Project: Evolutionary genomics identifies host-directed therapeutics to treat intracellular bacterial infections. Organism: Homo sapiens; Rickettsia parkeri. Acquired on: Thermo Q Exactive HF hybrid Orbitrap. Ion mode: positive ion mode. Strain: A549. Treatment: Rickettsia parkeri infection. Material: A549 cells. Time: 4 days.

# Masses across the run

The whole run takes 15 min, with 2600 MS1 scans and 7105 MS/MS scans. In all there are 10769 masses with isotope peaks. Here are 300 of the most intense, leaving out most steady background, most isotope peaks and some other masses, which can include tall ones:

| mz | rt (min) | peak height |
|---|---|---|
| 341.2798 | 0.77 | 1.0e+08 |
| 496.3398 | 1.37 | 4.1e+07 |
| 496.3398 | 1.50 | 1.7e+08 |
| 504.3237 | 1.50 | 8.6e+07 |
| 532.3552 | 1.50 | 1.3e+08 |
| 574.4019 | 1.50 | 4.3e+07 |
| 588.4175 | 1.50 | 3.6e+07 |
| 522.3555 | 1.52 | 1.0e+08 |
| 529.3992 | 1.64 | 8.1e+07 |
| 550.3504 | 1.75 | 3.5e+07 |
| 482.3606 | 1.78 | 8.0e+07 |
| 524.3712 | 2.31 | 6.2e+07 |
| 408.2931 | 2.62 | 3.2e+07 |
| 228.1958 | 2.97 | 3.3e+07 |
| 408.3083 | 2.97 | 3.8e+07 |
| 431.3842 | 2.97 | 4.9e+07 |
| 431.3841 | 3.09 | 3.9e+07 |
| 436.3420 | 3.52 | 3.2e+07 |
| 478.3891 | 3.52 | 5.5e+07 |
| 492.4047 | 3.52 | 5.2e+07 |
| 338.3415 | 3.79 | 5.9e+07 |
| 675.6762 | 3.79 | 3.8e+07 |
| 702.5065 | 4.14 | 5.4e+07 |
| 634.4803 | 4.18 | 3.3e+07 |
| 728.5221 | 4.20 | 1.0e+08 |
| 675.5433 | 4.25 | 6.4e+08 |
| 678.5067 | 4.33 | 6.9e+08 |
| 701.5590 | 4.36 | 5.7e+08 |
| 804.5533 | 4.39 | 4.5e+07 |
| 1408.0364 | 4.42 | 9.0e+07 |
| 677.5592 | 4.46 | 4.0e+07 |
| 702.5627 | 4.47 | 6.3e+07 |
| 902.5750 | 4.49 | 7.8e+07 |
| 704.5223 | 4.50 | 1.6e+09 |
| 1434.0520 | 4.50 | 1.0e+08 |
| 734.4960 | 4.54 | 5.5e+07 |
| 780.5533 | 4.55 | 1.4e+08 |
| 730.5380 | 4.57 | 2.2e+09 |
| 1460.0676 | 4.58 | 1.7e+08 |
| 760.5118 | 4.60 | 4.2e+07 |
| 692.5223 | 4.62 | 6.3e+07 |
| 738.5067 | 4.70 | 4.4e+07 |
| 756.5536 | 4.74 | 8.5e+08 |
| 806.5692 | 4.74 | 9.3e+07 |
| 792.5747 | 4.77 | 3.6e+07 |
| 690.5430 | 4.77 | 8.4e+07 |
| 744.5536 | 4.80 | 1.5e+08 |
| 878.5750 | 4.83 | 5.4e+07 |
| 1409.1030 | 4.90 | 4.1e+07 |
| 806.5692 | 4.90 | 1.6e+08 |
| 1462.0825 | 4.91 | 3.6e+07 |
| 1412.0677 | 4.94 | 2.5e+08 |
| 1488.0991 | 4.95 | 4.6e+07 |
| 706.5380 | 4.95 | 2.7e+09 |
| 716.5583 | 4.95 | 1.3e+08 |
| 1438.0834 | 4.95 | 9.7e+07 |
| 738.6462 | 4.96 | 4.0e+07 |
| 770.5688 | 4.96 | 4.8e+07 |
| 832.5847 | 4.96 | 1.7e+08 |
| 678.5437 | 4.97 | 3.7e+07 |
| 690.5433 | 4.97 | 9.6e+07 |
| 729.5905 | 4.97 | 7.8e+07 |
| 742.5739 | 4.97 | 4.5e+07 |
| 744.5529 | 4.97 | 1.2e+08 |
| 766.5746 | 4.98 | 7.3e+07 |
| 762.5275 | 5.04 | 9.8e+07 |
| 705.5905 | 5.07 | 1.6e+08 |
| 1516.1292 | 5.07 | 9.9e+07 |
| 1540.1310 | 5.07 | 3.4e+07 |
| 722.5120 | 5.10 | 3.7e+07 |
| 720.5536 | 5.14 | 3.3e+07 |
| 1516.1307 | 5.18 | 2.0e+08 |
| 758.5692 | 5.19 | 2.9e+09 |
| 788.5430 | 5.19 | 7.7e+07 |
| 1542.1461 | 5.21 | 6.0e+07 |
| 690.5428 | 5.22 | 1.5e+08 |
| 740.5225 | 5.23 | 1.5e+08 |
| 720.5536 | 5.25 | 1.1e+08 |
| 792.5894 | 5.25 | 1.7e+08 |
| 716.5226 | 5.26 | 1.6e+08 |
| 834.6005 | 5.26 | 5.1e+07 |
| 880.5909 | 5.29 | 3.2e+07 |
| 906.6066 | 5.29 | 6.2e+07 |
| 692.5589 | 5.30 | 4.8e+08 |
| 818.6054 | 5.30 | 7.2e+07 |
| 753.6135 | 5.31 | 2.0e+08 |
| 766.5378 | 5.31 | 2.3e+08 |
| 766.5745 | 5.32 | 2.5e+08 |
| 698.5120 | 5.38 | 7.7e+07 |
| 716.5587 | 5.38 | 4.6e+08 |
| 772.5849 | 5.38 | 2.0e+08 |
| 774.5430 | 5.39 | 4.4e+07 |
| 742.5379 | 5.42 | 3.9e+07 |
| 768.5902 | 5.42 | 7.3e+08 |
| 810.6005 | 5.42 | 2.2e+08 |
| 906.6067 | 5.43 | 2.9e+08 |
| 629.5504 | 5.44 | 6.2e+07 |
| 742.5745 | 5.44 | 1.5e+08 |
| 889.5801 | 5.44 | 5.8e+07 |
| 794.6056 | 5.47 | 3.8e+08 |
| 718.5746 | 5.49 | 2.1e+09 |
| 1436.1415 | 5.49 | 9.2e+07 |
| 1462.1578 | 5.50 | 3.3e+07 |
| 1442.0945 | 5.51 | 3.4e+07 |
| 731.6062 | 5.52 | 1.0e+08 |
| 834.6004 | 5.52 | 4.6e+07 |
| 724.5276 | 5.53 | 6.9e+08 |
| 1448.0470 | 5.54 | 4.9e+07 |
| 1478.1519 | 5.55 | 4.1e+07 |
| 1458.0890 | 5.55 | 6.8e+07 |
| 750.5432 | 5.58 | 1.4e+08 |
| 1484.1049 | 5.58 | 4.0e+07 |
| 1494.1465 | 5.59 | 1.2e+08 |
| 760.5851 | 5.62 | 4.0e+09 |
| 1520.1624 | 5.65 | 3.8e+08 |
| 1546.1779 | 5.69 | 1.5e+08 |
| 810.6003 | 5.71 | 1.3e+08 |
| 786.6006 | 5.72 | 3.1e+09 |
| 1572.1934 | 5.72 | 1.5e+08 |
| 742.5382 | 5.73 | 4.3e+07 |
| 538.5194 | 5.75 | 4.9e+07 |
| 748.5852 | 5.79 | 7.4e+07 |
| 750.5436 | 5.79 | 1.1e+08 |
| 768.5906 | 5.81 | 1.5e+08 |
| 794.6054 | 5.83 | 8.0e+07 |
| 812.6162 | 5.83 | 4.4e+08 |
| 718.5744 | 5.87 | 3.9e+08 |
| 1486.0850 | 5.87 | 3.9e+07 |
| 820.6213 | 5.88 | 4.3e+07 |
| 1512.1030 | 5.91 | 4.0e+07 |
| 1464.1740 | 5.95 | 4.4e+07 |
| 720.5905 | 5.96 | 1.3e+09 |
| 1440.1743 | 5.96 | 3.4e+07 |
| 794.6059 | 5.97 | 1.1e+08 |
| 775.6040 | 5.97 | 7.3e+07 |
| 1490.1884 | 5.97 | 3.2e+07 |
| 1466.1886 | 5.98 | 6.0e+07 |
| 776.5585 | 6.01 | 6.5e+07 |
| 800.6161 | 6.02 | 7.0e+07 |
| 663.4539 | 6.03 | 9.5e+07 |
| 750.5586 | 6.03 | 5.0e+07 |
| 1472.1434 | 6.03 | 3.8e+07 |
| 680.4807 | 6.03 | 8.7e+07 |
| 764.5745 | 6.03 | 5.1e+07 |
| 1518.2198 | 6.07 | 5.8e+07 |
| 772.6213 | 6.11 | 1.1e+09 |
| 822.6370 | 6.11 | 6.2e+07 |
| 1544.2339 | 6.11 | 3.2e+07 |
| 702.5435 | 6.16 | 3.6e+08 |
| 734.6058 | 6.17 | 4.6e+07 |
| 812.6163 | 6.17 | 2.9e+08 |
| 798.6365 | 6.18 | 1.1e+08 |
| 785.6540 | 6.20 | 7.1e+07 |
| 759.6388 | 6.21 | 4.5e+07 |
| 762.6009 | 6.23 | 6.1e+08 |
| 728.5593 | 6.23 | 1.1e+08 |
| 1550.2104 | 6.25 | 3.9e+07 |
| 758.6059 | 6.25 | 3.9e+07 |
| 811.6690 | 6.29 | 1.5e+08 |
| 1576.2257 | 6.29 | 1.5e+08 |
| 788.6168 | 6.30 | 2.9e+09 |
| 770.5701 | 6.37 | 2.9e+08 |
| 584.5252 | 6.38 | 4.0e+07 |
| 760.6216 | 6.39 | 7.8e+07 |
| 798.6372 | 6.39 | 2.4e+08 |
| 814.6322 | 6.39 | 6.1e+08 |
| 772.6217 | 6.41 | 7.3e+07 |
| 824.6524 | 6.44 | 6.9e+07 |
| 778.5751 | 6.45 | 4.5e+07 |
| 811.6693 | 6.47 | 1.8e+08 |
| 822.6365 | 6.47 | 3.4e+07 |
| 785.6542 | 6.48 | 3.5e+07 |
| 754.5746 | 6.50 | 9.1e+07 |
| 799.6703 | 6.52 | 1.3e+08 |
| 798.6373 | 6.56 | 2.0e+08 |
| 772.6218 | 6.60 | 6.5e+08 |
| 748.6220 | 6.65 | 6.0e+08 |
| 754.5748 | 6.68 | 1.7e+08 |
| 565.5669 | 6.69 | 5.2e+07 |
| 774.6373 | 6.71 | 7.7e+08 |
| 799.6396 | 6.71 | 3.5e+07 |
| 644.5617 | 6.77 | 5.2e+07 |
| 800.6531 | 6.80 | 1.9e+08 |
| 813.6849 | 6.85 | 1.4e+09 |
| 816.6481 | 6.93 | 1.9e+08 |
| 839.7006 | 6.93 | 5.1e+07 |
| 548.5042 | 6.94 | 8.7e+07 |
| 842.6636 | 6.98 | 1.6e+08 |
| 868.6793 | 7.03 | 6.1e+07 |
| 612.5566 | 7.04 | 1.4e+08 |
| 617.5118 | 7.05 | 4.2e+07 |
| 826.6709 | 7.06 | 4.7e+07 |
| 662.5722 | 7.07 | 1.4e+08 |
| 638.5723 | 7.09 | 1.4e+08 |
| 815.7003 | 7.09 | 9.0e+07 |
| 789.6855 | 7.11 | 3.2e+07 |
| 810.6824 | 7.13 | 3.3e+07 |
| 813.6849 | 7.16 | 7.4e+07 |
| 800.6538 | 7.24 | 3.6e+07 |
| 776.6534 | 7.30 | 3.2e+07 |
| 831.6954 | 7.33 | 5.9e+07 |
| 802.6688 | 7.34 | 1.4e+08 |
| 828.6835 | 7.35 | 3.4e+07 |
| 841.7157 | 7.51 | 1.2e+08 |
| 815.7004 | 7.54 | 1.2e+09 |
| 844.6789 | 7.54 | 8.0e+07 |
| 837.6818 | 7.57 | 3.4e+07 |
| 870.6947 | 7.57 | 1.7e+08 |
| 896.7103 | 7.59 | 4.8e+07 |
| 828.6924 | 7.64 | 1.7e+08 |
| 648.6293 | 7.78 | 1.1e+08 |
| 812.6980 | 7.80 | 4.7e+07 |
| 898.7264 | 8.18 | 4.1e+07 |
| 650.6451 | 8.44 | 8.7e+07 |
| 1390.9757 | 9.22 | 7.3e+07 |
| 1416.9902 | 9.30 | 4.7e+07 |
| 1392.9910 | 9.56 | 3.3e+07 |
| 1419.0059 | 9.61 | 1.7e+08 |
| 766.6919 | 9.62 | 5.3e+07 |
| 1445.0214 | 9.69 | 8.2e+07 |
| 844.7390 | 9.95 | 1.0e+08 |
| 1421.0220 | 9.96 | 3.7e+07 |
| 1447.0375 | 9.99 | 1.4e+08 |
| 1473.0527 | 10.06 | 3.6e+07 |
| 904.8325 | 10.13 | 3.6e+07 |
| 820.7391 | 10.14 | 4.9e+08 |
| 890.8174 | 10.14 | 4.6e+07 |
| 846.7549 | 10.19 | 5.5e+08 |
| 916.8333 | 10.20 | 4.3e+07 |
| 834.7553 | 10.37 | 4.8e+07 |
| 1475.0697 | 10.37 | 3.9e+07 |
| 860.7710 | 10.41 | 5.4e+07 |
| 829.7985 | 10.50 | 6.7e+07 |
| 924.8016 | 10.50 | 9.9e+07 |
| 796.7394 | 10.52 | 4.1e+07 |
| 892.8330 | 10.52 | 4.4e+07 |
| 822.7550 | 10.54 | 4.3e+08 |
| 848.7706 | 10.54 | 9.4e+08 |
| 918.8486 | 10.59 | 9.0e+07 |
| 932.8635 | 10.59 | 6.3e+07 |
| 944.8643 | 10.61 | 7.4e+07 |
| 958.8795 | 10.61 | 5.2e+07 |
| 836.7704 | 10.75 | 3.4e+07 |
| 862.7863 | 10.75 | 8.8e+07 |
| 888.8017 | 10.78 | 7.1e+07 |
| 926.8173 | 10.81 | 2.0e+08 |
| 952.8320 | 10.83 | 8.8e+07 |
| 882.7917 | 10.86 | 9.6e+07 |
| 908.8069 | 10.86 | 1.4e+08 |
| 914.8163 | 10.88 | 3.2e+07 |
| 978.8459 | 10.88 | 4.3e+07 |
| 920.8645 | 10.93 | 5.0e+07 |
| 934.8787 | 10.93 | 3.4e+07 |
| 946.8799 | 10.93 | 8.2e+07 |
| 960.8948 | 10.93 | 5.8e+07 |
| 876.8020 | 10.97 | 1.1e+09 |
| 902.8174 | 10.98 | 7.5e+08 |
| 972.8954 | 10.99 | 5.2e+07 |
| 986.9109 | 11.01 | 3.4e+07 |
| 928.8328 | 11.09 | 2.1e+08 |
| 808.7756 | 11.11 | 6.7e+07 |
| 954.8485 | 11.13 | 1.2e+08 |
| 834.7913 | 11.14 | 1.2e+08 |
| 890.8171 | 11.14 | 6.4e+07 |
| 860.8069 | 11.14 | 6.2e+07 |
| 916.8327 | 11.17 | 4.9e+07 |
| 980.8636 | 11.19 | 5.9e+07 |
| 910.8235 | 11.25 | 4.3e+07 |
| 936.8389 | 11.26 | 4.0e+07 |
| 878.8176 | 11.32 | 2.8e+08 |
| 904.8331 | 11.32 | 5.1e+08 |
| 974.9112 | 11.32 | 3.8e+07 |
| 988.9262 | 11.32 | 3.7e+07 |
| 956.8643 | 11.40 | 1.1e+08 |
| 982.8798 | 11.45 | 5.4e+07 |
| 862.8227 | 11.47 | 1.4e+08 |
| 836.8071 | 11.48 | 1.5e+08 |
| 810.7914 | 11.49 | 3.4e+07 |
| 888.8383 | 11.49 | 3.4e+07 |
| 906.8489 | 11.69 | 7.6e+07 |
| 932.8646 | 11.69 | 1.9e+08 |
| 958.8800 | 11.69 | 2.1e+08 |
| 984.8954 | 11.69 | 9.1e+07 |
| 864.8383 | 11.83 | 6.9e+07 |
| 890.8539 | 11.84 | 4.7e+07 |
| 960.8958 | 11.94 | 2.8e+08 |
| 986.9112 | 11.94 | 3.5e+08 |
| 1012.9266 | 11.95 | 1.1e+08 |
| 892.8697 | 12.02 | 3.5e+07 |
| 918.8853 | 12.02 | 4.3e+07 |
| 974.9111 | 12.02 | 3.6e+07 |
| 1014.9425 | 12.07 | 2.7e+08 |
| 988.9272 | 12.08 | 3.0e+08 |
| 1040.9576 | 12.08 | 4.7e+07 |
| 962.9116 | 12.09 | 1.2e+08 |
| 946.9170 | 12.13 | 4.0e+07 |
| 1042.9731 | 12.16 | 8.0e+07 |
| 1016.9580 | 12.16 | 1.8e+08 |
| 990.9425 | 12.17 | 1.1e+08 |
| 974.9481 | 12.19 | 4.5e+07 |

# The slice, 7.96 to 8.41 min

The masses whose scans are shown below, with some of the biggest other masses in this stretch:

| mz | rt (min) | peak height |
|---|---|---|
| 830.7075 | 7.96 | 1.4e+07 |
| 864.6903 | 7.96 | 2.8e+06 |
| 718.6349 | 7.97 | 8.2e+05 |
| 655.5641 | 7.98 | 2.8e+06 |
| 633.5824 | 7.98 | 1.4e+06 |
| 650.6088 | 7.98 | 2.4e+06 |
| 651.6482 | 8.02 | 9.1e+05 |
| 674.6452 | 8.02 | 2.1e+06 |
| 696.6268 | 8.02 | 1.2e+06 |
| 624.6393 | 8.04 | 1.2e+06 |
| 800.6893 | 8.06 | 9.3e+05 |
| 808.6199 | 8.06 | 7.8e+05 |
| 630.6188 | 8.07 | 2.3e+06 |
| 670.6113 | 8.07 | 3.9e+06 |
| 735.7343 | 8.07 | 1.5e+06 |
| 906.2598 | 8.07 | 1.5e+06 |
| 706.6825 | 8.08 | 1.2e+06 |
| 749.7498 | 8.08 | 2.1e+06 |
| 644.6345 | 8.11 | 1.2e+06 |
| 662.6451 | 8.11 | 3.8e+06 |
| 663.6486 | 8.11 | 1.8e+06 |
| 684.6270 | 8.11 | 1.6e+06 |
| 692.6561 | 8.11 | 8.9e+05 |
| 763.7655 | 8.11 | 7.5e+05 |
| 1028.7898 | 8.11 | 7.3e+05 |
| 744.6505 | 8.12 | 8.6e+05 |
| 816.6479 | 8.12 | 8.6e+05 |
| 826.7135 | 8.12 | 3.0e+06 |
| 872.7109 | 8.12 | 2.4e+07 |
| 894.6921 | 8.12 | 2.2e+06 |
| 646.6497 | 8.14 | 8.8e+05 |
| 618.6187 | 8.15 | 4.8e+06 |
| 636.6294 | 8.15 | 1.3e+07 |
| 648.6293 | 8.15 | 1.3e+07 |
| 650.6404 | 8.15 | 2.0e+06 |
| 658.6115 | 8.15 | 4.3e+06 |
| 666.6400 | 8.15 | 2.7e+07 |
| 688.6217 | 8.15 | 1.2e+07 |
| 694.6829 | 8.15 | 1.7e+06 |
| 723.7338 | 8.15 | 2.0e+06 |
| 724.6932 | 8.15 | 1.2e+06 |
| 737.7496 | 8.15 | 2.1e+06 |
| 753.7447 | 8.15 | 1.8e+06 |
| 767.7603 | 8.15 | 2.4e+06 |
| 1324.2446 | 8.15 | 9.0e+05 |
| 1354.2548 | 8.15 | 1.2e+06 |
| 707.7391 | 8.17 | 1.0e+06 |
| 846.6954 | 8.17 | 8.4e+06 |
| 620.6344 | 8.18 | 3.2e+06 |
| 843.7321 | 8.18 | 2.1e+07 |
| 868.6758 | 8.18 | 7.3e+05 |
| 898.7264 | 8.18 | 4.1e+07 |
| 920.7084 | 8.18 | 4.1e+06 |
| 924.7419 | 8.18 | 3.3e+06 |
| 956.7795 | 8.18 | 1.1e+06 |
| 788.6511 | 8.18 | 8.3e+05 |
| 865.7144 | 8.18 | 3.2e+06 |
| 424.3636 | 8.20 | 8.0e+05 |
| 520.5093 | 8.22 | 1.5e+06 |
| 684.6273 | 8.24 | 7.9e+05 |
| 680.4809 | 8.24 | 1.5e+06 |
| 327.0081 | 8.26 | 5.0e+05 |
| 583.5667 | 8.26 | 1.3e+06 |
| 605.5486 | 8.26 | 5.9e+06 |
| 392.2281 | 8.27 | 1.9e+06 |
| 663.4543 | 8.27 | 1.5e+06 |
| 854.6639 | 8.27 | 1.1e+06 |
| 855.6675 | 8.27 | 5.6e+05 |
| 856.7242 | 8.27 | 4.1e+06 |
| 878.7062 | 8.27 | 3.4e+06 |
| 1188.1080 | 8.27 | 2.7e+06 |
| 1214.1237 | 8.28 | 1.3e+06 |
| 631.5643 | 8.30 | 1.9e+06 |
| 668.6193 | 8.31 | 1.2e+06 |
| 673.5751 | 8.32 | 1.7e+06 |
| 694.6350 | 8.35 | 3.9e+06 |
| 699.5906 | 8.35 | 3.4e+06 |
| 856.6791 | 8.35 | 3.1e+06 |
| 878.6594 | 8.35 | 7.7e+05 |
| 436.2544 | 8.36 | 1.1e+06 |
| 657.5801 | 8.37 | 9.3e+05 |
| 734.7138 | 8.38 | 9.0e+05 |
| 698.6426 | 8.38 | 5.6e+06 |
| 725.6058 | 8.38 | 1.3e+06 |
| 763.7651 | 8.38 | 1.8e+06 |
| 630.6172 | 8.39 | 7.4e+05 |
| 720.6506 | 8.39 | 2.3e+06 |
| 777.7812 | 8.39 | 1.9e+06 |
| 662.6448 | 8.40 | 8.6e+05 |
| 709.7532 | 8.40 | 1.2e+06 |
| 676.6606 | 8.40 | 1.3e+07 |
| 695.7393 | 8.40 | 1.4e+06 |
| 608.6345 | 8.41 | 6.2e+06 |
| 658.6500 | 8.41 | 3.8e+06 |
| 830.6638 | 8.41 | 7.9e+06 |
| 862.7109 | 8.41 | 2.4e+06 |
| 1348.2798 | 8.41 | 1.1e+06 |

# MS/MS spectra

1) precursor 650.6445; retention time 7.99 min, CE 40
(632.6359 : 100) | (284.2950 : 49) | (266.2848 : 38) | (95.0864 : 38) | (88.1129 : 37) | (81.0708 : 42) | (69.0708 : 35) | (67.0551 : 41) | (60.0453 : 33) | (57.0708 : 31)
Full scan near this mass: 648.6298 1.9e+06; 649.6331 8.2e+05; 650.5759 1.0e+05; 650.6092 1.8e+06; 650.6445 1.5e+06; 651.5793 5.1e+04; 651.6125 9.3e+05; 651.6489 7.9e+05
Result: Composition C42H84NO3+; not identified further. Confidence 0.97. The spectrum may be mixed.
Fragment ions:
57.0708 C4H9+
60.0453 C2H6NO+
67.0551 C5H7+
69.0708 C5H9+
81.0708 C6H9+
88.1129 C5H14N+
95.0864 C7H11+

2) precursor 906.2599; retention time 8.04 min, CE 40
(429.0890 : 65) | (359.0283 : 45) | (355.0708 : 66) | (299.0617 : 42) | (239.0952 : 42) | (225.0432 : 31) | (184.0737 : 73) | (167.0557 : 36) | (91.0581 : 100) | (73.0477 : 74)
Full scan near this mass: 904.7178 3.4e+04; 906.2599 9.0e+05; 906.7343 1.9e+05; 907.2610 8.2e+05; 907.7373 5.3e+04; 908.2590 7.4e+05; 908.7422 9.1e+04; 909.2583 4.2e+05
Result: Not annotated.

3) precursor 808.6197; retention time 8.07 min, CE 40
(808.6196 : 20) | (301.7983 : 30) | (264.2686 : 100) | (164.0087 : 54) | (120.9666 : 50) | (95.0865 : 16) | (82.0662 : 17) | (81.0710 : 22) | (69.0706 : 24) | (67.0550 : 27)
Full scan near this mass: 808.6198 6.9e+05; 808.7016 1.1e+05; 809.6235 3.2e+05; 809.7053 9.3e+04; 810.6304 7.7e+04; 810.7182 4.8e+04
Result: Probably PE O-40:2, C45H88NO7P, as [M+Na]+. Another ion of the same compound would help confirm this. Confidence 0.90.
Fragment ions:
67.0550 C5H7+
69.0706 C5H9+
81.0710 C6H9+
82.0662 C5H8N+
95.0865 C7H11+
164.0087 C2H8NNaO4P+
264.2686 C16H35NNa+
808.6196 C45H88NNaO7P+ precursor

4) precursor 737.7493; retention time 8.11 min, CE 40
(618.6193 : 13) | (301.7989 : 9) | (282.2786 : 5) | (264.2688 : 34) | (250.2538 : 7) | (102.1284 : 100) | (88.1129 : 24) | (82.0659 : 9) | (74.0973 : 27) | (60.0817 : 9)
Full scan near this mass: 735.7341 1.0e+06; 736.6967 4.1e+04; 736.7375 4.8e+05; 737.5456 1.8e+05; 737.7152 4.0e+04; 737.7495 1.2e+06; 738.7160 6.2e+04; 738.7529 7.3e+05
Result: By mass alone: 102.1284 C6H16N+, 88.1129 C5H14N+, 82.0659 C5H8N+, 74.0973 C4H12N+.

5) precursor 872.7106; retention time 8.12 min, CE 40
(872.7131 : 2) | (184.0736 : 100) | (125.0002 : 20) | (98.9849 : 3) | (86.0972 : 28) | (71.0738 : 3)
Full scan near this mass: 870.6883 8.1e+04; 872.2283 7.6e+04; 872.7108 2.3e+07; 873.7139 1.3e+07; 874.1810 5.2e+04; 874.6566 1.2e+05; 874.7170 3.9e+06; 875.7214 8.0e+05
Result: PC 42:1, C50H98NO8P, [M+H]+; phosphatidylcholine by its class-specific fragments.
Fragment ions:
86.0972 C5H12N+
125.0002 C2H6O4P+
184.0736 C5H15NO4P+
872.7131 C50H99NO8P+ precursor

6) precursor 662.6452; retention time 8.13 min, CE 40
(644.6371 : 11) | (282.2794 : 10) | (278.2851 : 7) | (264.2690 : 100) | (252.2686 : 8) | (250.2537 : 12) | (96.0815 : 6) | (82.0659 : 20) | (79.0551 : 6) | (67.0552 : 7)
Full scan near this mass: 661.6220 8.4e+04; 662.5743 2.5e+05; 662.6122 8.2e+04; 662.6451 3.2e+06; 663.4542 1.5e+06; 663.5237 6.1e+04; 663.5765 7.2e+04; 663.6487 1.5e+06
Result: Lipid: Cer 18:1;O2/25:1 (C43H83NO3, [M+H]+).
Fragment ions:
67.0552 C5H7+
79.0551 C6H7+
82.0659 C5H8N+
96.0815 C6H10N+
250.2537 C17H32N+
278.2851 C19H36N+
644.6371 C43H82NO2+ loss of H2O

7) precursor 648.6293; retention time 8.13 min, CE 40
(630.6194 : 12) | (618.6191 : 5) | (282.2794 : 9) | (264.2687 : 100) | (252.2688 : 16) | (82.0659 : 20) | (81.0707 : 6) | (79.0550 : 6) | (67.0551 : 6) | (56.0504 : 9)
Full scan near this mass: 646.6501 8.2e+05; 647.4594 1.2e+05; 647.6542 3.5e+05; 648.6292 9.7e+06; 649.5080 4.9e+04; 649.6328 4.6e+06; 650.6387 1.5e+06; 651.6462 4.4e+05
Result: Level 3: Cer 18:1;O2/24:1 | C42H81NO3 | [M+H]+.
Fragment ions:
56.0504 C3H6N+
67.0551 C5H7+
79.0550 C6H7+
81.0707 C6H9+
82.0659 C5H8N+

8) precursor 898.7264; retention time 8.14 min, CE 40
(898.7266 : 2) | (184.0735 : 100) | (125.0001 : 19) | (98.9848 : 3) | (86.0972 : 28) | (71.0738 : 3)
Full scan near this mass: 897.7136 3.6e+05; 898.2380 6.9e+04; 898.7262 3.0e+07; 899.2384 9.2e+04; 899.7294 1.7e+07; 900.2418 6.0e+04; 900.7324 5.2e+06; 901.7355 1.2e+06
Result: phosphatidylcholine; PC 44:2; C52H100NO8P; [M+H]+.
Fragment ions:
86.0972 C5H12N+
125.0001 C2H6O4P+
184.0735 C5H15NO4P+
898.7266 C52H101NO8P+ precursor

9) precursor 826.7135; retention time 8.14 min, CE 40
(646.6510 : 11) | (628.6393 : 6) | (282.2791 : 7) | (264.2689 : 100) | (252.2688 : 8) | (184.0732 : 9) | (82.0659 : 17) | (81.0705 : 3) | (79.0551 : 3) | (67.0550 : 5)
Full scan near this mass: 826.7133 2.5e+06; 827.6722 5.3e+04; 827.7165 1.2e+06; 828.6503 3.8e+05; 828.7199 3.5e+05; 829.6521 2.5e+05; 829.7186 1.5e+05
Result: Level 3: HexCer 18:1;O2/25:0 | C49H95NO8 | [M+H]+.
Fragment ions:
67.0550 C5H7+
82.0659 C5H8N+

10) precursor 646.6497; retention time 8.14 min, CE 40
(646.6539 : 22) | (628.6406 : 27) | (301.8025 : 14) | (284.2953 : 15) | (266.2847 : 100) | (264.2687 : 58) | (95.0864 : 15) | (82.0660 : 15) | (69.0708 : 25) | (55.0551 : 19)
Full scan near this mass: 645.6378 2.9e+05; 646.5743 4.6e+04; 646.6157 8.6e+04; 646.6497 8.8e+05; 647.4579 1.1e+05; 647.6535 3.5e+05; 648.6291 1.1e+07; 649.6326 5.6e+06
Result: [M+H-H2O]+ of Cer 18:1;O2/25:0, C43H85NO3 (rule-based lipid annotation).
Fragment ions:
55.0551 C4H7+
69.0708 C5H9+
82.0660 C5H8N+
95.0864 C7H11+
646.6539 C43H84NO2+ precursor

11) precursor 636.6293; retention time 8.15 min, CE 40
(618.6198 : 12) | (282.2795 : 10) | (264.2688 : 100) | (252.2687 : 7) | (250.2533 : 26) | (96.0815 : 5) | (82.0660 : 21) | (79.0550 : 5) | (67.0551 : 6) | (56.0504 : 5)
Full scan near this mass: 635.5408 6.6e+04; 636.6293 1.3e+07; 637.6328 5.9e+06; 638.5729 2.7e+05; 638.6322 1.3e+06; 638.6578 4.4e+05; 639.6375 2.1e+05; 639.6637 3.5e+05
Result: Cer 18:1;O2/23:0, C41H81NO3, [M+H]+; ceramide by its class-specific fragments.
Fragment ions:
56.0504 C3H6N+
67.0551 C5H7+
79.0550 C6H7+
82.0660 C5H8N+
96.0815 C6H10N+

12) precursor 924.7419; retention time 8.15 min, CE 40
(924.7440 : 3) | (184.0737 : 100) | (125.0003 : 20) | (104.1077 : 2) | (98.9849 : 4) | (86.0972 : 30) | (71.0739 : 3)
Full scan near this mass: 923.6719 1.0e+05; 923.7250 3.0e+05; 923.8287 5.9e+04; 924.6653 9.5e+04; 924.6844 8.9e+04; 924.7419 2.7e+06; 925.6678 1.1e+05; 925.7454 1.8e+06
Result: [M+H]+ of PC 46:3, C54H102NO8P (rule-based lipid annotation).
Fragment ions:
86.0972 C5H12N+
125.0003 C2H6O4P+
184.0737 C5H15NO4P+
924.7440 C54H103NO8P+ precursor

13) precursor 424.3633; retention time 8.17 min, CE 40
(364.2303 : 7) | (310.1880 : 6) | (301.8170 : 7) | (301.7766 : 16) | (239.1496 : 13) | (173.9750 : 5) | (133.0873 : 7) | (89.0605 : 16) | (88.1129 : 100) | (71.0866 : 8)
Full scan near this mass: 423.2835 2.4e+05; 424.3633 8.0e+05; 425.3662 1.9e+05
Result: Tentative composition C22H50NO6+. Confidence 0.89. Class: Organooxygen compounds.
Fragment ions:
71.0866 C5H11+
239.1496 C10H23O6+

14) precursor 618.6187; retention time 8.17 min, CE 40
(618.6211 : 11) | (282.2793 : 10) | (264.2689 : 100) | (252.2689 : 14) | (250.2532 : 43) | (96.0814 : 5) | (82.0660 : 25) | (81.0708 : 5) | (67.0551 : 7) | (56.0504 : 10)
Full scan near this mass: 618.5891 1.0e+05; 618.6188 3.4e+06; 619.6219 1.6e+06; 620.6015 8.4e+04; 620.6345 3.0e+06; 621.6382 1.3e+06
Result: Elutes with scan 11, and together they fit one molecule, C41H81NO3, as [M+H]+ there and [M+H-H2O]+ here. Cer 41:1;O2, C41H81NO3, [M+H-H2O]+; ceramide by its class-specific fragments.
Fragment ions:
56.0504 C3H6N+
67.0551 C5H7+
81.0708 C6H9+
82.0660 C5H8N+
96.0814 C6H10N+
618.6211 C41H80NO2+ precursor

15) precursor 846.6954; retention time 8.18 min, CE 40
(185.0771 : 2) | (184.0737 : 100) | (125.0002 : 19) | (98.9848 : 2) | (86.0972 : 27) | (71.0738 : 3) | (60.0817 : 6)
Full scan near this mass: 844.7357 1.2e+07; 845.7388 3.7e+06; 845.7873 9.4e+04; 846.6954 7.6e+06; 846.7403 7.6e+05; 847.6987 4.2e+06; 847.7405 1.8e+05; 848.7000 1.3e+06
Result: PC 40:0, C48H96NO8P, [M+H]+; phosphatidylcholine by its class-specific fragments.
Fragment ions:
60.0817 C3H10N+
86.0972 C5H12N+
125.0002 C2H6O4P+
184.0737 C5H15NO4P+

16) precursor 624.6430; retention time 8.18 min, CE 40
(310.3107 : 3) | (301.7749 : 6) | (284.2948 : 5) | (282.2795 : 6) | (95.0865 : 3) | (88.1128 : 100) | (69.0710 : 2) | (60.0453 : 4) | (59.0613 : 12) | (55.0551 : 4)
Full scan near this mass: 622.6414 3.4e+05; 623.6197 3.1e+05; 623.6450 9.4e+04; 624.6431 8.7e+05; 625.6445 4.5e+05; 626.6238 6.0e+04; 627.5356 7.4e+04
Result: Tentative formulas, best first: C44H82N+ 0.56. By mass alone: 88.1128 C5H14N+.

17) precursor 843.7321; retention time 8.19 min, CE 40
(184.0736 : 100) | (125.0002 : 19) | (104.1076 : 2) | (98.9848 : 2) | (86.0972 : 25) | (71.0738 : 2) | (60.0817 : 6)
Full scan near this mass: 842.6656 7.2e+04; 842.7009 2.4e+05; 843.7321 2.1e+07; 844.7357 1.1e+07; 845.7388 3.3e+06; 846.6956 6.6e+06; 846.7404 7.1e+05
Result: SM 44:1;O2, C49H99N2O6P, [M+H]+; sphingomyelin by its class-specific fragments.
Fragment ions:
60.0817 C3H10N+
86.0972 C5H12N+
125.0002 C2H6O4P+
184.0736 C5H15NO4P+

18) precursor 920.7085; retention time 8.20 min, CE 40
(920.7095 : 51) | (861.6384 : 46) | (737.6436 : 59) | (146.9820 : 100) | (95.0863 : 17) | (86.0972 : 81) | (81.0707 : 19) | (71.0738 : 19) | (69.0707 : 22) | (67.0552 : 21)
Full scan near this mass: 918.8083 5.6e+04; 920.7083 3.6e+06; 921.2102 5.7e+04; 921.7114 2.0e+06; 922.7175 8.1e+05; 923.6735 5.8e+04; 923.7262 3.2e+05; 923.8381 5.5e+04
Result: Comes out with scan 8, and the two masses fit one molecule, C52H100NO8P, as [M+H]+ there and [M+Na]+ here. The ion is then C52H100NNaO8P+.
Fragment ions:
67.0552 C5H7+
69.0707 C5H9+
81.0707 C6H9+
86.0972 C5H12N+
95.0863 C7H11+
146.9820 C2H5NaO4P+
861.6384 C49H91NaO8P+ loss of C3H9N
920.7095 C52H100NNaO8P+ precursor

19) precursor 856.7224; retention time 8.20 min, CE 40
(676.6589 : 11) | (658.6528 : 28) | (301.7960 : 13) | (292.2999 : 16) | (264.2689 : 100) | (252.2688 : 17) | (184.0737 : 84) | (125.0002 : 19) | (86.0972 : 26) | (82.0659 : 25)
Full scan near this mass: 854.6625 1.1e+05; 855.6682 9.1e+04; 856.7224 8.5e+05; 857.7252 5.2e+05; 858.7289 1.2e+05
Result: By mass alone: 86.0972 C5H12N+, 82.0659 C5H8N+.

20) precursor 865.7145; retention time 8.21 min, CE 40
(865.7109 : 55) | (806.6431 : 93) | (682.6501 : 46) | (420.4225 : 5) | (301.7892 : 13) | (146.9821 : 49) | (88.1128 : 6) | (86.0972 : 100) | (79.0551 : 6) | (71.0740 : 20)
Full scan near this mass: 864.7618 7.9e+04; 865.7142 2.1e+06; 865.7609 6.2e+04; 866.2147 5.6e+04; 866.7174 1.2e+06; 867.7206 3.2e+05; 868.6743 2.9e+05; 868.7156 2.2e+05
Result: Comes out with scan 17, and together they fit one molecule, C49H99N2O6P, as [M+H]+ there and [M+Na]+ here. Without that clue: By mass alone: 88.1128 C5H14N+, 86.0972 C5H12N+, 79.0551 C6H7+.

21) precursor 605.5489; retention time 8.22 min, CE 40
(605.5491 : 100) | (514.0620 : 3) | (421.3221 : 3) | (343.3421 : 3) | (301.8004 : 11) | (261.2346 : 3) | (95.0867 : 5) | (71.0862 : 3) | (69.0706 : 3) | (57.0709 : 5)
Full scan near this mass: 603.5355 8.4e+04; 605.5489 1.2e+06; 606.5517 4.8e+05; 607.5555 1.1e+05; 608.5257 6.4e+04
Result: By mass alone: 71.0862 C5H11+, 69.0706 C5H9+.

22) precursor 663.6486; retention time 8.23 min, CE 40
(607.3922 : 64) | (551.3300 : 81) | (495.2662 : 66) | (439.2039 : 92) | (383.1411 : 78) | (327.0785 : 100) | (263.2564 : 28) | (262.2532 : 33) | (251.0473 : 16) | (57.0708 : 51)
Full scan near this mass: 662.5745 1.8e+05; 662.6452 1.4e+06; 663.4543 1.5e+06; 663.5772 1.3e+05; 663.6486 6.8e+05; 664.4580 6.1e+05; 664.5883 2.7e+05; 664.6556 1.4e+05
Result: Composition C43H84NO3+; not identified further. What was isolated is the M+1 isotope of that ion. The spectrum may be mixed.

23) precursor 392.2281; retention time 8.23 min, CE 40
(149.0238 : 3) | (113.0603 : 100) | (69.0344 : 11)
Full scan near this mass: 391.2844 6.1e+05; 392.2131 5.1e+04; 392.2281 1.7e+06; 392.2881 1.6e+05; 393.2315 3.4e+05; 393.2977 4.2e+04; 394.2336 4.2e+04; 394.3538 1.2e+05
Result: [M+NH4]+ of C18H30O8; a weak lead is C=C(C)C(=O)OCCOCCOCCOCCOCCOC(=O)C(=C)C or something close to it. Confidence 0.52. Class: Carboxylic acids and derivatives.
Fragment ions:
69.0344 C4H5O+
113.0603 C6H9O2+
Structure candidates for C18H30O8 [M+NH4]+, most likely first:
C=C(C)C(=O)OCCOCCOCCOCCOCCOC(=O)C(=C)C: 0.32
none of these: 0.68

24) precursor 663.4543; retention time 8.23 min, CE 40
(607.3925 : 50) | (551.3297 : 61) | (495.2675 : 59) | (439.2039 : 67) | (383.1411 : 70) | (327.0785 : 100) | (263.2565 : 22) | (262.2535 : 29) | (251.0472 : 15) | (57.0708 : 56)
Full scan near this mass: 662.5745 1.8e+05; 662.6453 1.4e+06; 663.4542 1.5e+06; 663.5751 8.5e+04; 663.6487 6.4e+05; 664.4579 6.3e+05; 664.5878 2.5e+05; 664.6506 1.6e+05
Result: No confident match or formula.

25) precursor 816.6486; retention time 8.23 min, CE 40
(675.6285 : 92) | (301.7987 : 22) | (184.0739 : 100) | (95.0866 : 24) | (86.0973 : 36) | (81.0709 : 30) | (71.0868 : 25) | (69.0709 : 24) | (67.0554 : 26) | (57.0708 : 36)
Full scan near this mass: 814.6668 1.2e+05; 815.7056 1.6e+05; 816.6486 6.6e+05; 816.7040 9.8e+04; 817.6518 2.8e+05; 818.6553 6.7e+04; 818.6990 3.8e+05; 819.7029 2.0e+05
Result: Composition C46H91NO8P+; not identified further. Confidence 0.97. Class: Glycerophospholipids.
Fragment ions:
57.0708 C4H9+
67.0554 C5H7+
69.0709 C5H9+
71.0868 C5H11+
81.0709 C6H9+
86.0973 C5H12N+
95.0866 C7H11+
184.0739 C5H15NO4P+

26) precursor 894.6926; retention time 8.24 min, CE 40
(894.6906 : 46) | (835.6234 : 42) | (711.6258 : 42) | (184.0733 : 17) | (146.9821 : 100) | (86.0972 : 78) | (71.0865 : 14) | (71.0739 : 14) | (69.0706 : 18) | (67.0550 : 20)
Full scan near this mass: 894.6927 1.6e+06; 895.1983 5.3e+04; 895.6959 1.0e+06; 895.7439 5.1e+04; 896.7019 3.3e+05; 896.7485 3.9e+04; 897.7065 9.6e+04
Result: Elutes with scan 5, and together they fit one molecule, C50H98NO8P, as [M+H]+ there and [M+Na]+ here. That would make the ion C50H98NNaO8P+.
Fragment ions:
67.0550 C5H7+
69.0706 C5H9+
71.0865 C5H11+
86.0972 C5H12N+
146.9821 C2H5NaO4P+
835.6234 C47H89NaO8P+ loss of C3H9N
894.6906 C50H98NNaO8P+ precursor

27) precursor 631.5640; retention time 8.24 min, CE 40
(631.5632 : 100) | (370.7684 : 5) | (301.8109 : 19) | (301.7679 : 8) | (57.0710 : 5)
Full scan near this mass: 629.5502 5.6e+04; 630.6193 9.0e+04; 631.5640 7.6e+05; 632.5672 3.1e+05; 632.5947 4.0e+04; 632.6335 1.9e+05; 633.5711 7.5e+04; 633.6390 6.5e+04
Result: Reads as inorganic or metal-containing ion. Confidence 0.65.

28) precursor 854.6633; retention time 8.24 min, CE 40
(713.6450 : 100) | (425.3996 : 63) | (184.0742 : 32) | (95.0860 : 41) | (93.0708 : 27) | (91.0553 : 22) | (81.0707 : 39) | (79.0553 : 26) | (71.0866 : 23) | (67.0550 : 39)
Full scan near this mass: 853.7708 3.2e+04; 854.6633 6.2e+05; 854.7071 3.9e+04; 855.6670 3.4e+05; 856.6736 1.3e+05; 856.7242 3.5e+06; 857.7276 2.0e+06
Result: Composition C49H93NO8P+; not identified further. Confidence 0.99. Class: Glycerophospholipids.
Fragment ions:
67.0550 C5H7+
71.0866 C5H11+
79.0553 C6H7+
81.0707 C6H9+
91.0553 C7H7+
93.0708 C7H9+
95.0860 C7H11+
184.0742 C5H15NO4P+

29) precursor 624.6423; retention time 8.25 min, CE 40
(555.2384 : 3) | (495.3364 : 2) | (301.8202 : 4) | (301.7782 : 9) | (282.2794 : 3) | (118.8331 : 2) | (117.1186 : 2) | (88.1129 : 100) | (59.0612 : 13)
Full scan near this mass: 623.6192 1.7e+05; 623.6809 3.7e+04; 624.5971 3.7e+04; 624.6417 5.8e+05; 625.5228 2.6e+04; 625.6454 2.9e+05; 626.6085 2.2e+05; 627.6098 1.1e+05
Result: Tentative formulas, best first: C44H82N+ 0.19. By mass alone: 88.1129 C5H14N+, 59.0612 C2H7N2+.

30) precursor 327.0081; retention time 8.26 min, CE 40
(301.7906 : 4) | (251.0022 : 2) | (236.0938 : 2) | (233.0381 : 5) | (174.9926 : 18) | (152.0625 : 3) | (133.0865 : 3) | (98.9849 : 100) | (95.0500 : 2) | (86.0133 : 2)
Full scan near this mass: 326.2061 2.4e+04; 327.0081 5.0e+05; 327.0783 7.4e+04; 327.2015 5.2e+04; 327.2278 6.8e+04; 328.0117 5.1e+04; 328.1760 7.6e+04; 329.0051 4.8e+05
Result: Tentative composition C9H19Cl3O4P+.

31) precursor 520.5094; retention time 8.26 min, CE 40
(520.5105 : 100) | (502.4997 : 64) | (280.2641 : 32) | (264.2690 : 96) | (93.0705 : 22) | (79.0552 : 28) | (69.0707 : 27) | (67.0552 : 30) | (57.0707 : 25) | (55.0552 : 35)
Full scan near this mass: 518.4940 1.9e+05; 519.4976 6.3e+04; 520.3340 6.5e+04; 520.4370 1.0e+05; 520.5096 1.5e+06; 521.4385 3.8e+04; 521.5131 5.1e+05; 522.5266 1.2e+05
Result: Composition C34H66NO2+; not identified further. Confidence 0.99.
Fragment ions:
55.0552 C4H7+
57.0707 C4H9+
67.0552 C5H7+
69.0707 C5H9+
79.0552 C6H7+
93.0705 C7H9+
520.5105 C34H66NO2+ precursor

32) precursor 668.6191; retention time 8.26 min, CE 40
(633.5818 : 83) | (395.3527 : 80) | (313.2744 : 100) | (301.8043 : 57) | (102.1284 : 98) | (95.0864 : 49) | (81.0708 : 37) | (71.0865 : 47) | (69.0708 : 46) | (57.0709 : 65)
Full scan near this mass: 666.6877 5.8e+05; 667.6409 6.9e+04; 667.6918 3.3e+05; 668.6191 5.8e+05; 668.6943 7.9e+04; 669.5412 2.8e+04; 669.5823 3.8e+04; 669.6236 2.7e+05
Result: Composition C41H82NO5+; not identified further. Confidence 1.00. Class: Glycerolipids.
Fragment ions:
57.0709 C4H9+
69.0708 C5H9+
71.0865 C5H11+
81.0708 C6H9+
95.0864 C7H11+

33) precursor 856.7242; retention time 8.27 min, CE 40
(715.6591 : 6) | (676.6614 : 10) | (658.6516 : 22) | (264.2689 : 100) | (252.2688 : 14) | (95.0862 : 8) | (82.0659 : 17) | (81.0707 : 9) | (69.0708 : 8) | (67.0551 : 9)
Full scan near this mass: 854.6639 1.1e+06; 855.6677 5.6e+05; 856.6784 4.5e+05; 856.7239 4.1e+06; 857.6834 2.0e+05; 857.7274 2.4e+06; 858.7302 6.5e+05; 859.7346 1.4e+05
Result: Tentative composition C50H98NO9+.

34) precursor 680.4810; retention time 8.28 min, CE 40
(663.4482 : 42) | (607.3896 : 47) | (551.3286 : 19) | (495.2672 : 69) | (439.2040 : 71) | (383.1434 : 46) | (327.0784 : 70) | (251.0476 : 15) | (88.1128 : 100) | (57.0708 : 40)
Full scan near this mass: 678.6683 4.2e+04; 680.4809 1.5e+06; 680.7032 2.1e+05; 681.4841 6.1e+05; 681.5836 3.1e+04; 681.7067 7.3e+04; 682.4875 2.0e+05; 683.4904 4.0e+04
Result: Tentative composition C42H67NO4P+.

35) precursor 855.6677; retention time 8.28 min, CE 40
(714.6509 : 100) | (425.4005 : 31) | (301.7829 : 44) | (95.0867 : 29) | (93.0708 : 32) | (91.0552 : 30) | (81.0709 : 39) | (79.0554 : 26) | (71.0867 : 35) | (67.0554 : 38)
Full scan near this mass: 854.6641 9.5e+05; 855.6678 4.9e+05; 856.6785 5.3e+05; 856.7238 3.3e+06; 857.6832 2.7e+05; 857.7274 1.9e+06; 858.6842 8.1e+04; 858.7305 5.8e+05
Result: Composition C49H93NO8P+; not identified further. Confidence 0.92. Class: Glycerophospholipids. What was isolated is the M+1 isotope of that ion.

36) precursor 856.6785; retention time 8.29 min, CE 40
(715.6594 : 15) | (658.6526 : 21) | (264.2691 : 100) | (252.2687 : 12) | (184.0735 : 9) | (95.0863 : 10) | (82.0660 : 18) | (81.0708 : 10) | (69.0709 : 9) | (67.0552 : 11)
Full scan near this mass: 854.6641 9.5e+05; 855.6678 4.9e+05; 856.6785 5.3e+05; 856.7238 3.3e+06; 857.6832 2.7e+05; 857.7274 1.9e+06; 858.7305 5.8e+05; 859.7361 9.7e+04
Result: Composition C49H95NO8P+; not identified further. This scan alone may not settle the call. The spectrum may be mixed.

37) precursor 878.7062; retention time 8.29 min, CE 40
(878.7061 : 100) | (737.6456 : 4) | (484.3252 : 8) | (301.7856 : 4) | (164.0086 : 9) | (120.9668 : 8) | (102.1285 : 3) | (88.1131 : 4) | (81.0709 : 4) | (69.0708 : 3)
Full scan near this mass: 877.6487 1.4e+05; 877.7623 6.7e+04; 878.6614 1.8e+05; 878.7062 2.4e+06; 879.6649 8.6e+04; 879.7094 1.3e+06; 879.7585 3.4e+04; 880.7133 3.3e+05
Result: Probably HexCer 44:1;O3, C50H97NO9, as [M+Na]+. Another ion of the same compound would help confirm this. Confidence 0.83.
Fragment ions:
69.0708 C5H9+
81.0709 C6H9+
88.1131 C5H14N+
102.1285 C6H16N+
878.7061 C50H97NNaO9+ precursor

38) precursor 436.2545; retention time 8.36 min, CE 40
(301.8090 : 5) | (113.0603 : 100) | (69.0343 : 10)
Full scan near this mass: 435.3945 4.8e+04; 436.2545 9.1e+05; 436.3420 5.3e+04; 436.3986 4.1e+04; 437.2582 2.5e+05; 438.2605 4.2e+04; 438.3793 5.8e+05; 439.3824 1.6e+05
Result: [M+NH4]+ of C20H34O9; best candidate, uncertain: C=C(C)C(=O)OCCOCCOCCOCCOCCOCCOC(=O)C(=C)C. Confidence 0.68. Class: Carboxylic acids and derivatives.
Fragment ions:
69.0343 C4H5O+
113.0603 C6H9O2+
Structure candidates for C20H34O9 [M+NH4]+, most likely first:
C=C(C)C(=O)OCCOCCOCCOCCOCCOCCOC(=O)C(=C)C: 0.68
none of these: 0.32

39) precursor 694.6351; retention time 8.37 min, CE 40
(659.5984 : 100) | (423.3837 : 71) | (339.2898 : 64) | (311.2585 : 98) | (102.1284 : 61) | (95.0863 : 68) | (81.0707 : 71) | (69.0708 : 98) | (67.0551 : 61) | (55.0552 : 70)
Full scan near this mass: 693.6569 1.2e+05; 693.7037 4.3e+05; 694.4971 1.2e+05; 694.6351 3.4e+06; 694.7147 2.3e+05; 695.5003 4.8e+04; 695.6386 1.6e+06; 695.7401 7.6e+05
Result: Composition C43H84NO5+; not identified further. Confidence 0.99. Class: Glycerolipids.
Fragment ions:
55.0552 C4H7+
67.0551 C5H7+
69.0708 C5H9+
81.0707 C6H9+
95.0863 C7H11+

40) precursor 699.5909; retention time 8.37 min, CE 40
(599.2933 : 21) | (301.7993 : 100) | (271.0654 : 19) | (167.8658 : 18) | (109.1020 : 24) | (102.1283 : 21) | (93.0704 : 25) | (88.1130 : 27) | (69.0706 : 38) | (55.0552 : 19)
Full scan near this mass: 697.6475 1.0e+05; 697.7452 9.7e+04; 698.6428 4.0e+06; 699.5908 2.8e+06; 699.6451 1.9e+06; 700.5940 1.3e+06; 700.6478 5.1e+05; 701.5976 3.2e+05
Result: Composition C43H80NaO5+; not identified further. Another ion of the same compound would help confirm this.

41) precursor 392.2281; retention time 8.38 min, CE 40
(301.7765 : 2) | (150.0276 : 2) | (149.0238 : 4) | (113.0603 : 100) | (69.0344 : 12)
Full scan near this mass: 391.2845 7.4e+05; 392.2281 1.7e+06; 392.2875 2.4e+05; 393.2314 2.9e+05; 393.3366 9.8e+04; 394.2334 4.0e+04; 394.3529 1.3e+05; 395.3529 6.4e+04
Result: [M+NH4]+ of C18H30O8; best candidate, uncertain: C=C(C)C(=O)OCCOCCOCCOCCOCCOC(=O)C(=C)C. Confidence 0.68.
Fragment ions:
69.0344 C4H5O+
113.0603 C6H9O2+
149.0238 C8H5O3+
Structure candidates for C18H30O8 [M+NH4]+, most likely first:
C=C(C)C(=O)OCCOCCOCCOCCOCCOC(=O)C(=C)C: 0.68
none of these: 0.32

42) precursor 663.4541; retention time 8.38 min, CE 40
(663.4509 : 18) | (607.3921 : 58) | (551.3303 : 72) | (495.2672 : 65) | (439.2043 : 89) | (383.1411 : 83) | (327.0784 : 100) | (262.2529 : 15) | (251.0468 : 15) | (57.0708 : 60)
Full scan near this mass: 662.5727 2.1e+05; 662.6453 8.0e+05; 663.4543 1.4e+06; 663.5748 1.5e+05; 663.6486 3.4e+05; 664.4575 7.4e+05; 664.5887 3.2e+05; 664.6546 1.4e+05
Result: Tentative composition C42H64O4P+. This spectrum alone may not be enough to confirm it.

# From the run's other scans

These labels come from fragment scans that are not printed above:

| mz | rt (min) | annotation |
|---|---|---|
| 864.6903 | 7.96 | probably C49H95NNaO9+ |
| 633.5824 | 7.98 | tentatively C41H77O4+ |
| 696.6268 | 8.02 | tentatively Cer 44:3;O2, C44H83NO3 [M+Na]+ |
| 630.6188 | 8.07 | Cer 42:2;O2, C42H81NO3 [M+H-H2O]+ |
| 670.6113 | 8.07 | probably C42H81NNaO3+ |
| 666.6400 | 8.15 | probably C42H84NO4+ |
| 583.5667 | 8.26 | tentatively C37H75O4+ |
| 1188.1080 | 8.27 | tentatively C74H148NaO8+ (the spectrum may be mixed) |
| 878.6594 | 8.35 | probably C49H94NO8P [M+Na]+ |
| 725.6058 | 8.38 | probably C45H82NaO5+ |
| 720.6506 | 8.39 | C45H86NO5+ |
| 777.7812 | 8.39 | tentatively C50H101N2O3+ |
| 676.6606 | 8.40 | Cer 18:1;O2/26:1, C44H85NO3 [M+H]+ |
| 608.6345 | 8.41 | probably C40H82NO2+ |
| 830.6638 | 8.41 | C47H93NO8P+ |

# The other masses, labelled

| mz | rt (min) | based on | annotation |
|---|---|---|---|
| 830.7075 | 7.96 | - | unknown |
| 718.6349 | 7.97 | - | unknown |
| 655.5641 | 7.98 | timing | probably [M+Na]+ of the molecule that gives 633.5824 (tentatively C41H76O4) |
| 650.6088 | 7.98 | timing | probably [M+NH4]+ of the molecule that gives 633.5824 (tentatively C41H76O4) |
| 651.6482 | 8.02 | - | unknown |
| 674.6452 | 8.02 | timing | probably [M+H]+ of the molecule that gives 696.6268 (tentatively Cer 44:3;O2) |
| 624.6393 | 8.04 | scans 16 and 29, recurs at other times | unknown (perhaps background, or a peak's tail) |
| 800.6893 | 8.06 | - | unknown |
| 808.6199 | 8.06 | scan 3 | likely PE O-40:2, C45H88NO7P [M+Na]+ |
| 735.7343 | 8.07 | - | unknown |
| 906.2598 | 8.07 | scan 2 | unknown |
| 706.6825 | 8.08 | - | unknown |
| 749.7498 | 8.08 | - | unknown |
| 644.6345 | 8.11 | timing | probably [M+H-H2O]+ of the molecule that gives 662.6451 (Cer 18:1;O2/25:1) |
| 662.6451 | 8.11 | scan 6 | Cer 18:1;O2/25:1, C43H83NO3 [M+H]+ |
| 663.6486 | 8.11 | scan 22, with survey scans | probably an isotope peak of 662.6451 |
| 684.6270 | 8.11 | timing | probably [M+Na]+ of the molecule that gives 662.6451 (Cer 18:1;O2/25:1) |
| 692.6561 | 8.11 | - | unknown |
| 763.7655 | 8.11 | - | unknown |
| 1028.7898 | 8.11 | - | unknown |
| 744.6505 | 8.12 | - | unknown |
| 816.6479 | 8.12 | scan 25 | C46H91NO8P+ |
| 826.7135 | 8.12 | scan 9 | HexCer 18:1;O2/25:0, C49H95NO8 [M+H]+ |
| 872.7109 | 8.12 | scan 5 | PC 42:1, C50H98NO8P [M+H]+ |
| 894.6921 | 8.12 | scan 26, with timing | probably [M+Na]+ of the molecule that gives 872.7109 (PC 42:1) |
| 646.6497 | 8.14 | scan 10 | Cer 18:1;O2/25:0, C43H85NO3 [M+H-H2O]+ |
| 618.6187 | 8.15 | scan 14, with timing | probably [M+H-H2O]+ of the molecule that gives 636.6294 (Cer 18:1;O2/23:0) |
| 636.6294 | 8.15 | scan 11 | Cer 18:1;O2/23:0, C41H81NO3 [M+H]+ |
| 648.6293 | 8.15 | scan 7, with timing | Cer 18:1;O2/24:1, C42H81NO3 [M+H]+, though it may just be [M+H-H2O]+ of the molecule that gives 666.6400 (C42H83NO4) |
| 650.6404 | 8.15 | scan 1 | C42H84NO3+ (the spectrum may be mixed) |
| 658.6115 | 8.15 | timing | probably [M+Na]+ of the molecule that gives 636.6294 (Cer 18:1;O2/23:0) |
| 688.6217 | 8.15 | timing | probably [M+Na]+ of the molecule that gives 666.6400 (C42H83NO4) |
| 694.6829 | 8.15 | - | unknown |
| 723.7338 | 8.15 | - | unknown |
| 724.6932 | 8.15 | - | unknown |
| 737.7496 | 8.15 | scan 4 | unknown |
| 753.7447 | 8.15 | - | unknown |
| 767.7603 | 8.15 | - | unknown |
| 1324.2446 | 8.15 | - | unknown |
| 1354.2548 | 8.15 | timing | probably [2M+Na]+ of the molecule that gives 666.6400 (C42H83NO4) |
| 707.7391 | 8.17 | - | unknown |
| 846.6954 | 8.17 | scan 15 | PC 40:0, C48H96NO8P [M+H]+ |
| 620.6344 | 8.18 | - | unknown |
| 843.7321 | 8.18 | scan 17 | SM 44:1;O2, C49H99N2O6P [M+H]+ |
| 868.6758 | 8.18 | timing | probably [M+Na]+ of the molecule that gives 846.6954 (PC 40:0) |
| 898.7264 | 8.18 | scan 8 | PC 44:2, C52H100NO8P [M+H]+ |
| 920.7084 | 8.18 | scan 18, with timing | probably [M+Na]+ of the molecule that gives 898.7264 (PC 44:2) |
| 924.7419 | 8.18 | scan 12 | PC 46:3, C54H102NO8P [M+H]+ |
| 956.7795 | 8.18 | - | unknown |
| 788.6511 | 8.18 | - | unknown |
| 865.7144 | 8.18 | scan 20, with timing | probably [M+Na]+ of the molecule that gives 843.7321 (SM 44:1;O2) |
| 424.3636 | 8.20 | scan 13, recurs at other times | tentatively C22H50NO6+ (perhaps background, or a peak's tail) |
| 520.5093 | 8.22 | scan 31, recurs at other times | C34H66NO2+ (perhaps background, or a peak's tail) |
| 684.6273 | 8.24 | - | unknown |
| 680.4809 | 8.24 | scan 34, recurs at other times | tentatively C42H67NO4P+ (perhaps background, or a peak's tail) |
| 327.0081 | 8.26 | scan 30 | tentatively C9H19Cl3O4P+ |
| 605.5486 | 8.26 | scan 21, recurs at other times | unknown (perhaps background, or a peak's tail) |
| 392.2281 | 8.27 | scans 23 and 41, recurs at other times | tentatively C=C(C)C(=O)OCCOCCOCCOCCOCCOC(=O)C(=C)C or an isomer, C18H30O8 [M+NH4]+, usually a lab contaminant (perhaps background, or a peak's tail) |
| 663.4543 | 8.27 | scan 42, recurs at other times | tentatively C42H64O4P+ (perhaps background, or a peak's tail) |
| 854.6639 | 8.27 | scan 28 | C49H93NO8P+ |
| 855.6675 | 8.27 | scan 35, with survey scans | probably an isotope peak of 854.6639 |
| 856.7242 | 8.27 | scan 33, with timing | probably [M+H]+ of the molecule that gives 878.7062 (likely HexCer 44:1;O3) |
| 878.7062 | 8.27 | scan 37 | likely HexCer 44:1;O3, C50H97NO9 [M+Na]+ |
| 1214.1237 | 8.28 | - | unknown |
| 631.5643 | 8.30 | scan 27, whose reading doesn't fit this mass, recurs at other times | unknown (perhaps background, or a peak's tail) |
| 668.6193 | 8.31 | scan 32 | C41H82NO5+ |
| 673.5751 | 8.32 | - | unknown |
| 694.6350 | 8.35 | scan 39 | C43H84NO5+ |
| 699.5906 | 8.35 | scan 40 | probably C43H80NaO5+ |
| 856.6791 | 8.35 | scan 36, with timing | probably [M+H]+ of the molecule that gives 878.6594 (C49H94NO8P) |
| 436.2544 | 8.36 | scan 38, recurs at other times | tentatively C=C(C)C(=O)OCCOCCOCCOCCOCCOCCOC(=O)C(=C)C, C20H34O9 [M+NH4]+, usually a lab contaminant (perhaps background, or a peak's tail) |
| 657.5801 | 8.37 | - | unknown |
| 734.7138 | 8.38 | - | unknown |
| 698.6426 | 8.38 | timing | probably [M+Na]+ of the molecule that gives 676.6606 (Cer 18:1;O2/26:1) |
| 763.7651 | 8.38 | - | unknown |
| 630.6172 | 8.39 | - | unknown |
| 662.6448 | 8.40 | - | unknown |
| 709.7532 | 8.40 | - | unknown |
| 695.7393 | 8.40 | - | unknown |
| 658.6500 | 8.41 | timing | probably [M+H-H2O]+ of the molecule that gives 676.6606 (Cer 18:1;O2/26:1) |
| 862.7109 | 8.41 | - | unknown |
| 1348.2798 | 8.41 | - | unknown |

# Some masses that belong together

- At 7.98 min, 3 masses probably come from one molecule, C41H76O4: 633.5824 [M+H]+, 655.5641 [M+Na]+ and 650.6088 [M+NH4]+.
- At 8.02 min, 2 masses probably come from one molecule, tentatively Cer 44:3;O2 (C44H83NO3): 696.6268 [M+Na]+ and 674.6452 [M+H]+.
- At 8.11 min, 3 masses probably come from one molecule, Cer 18:1;O2/25:1 (C43H83NO3): 662.6451 [M+H]+, 684.6270 [M+Na]+ and 644.6345 [M+H-H2O]+.
- At 8.12 min, 2 masses probably come from one molecule, PC 42:1 (C50H98NO8P): 872.7109 [M+H]+ and 894.6921 [M+Na]+.
- At 8.15 min, 3 masses probably come from one molecule, Cer 18:1;O2/23:0 (C41H81NO3): 636.6294 [M+H]+, 658.6115 [M+Na]+ and 618.6187 [M+H-H2O]+.
- At 8.15 min, 3 masses probably come from one molecule, C42H83NO4: 666.6400 [M+H]+, 688.6217 [M+Na]+ and 1354.2548 [2M+Na]+.
- At 8.17 min, 2 masses probably come from one molecule, PC 40:0 (C48H96NO8P): 846.6954 [M+H]+ and 868.6758 [M+Na]+.
- At 8.18 min, 2 masses probably come from one molecule, PC 44:2 (C52H100NO8P): 898.7264 [M+H]+ and 920.7084 [M+Na]+.
- At 8.18 min, 2 masses probably come from one molecule, SM 44:1;O2 (C49H99N2O6P): 843.7321 [M+H]+ and 865.7144 [M+Na]+.
- At 8.27 min, 2 masses probably come from one molecule, likely HexCer 44:1;O3 (C50H97NO9): 878.7062 [M+Na]+ and 856.7242 [M+H]+.
- At 8.35 min, 2 masses probably come from one molecule, C49H94NO8P: 878.6594 [M+Na]+ and 856.6791 [M+H]+.
- At 8.40 min, 3 masses probably come from one molecule, Cer 18:1;O2/26:1 (C44H85NO3): 676.6606 [M+H]+, 698.6426 [M+Na]+ and 658.6500 [M+H-H2O]+.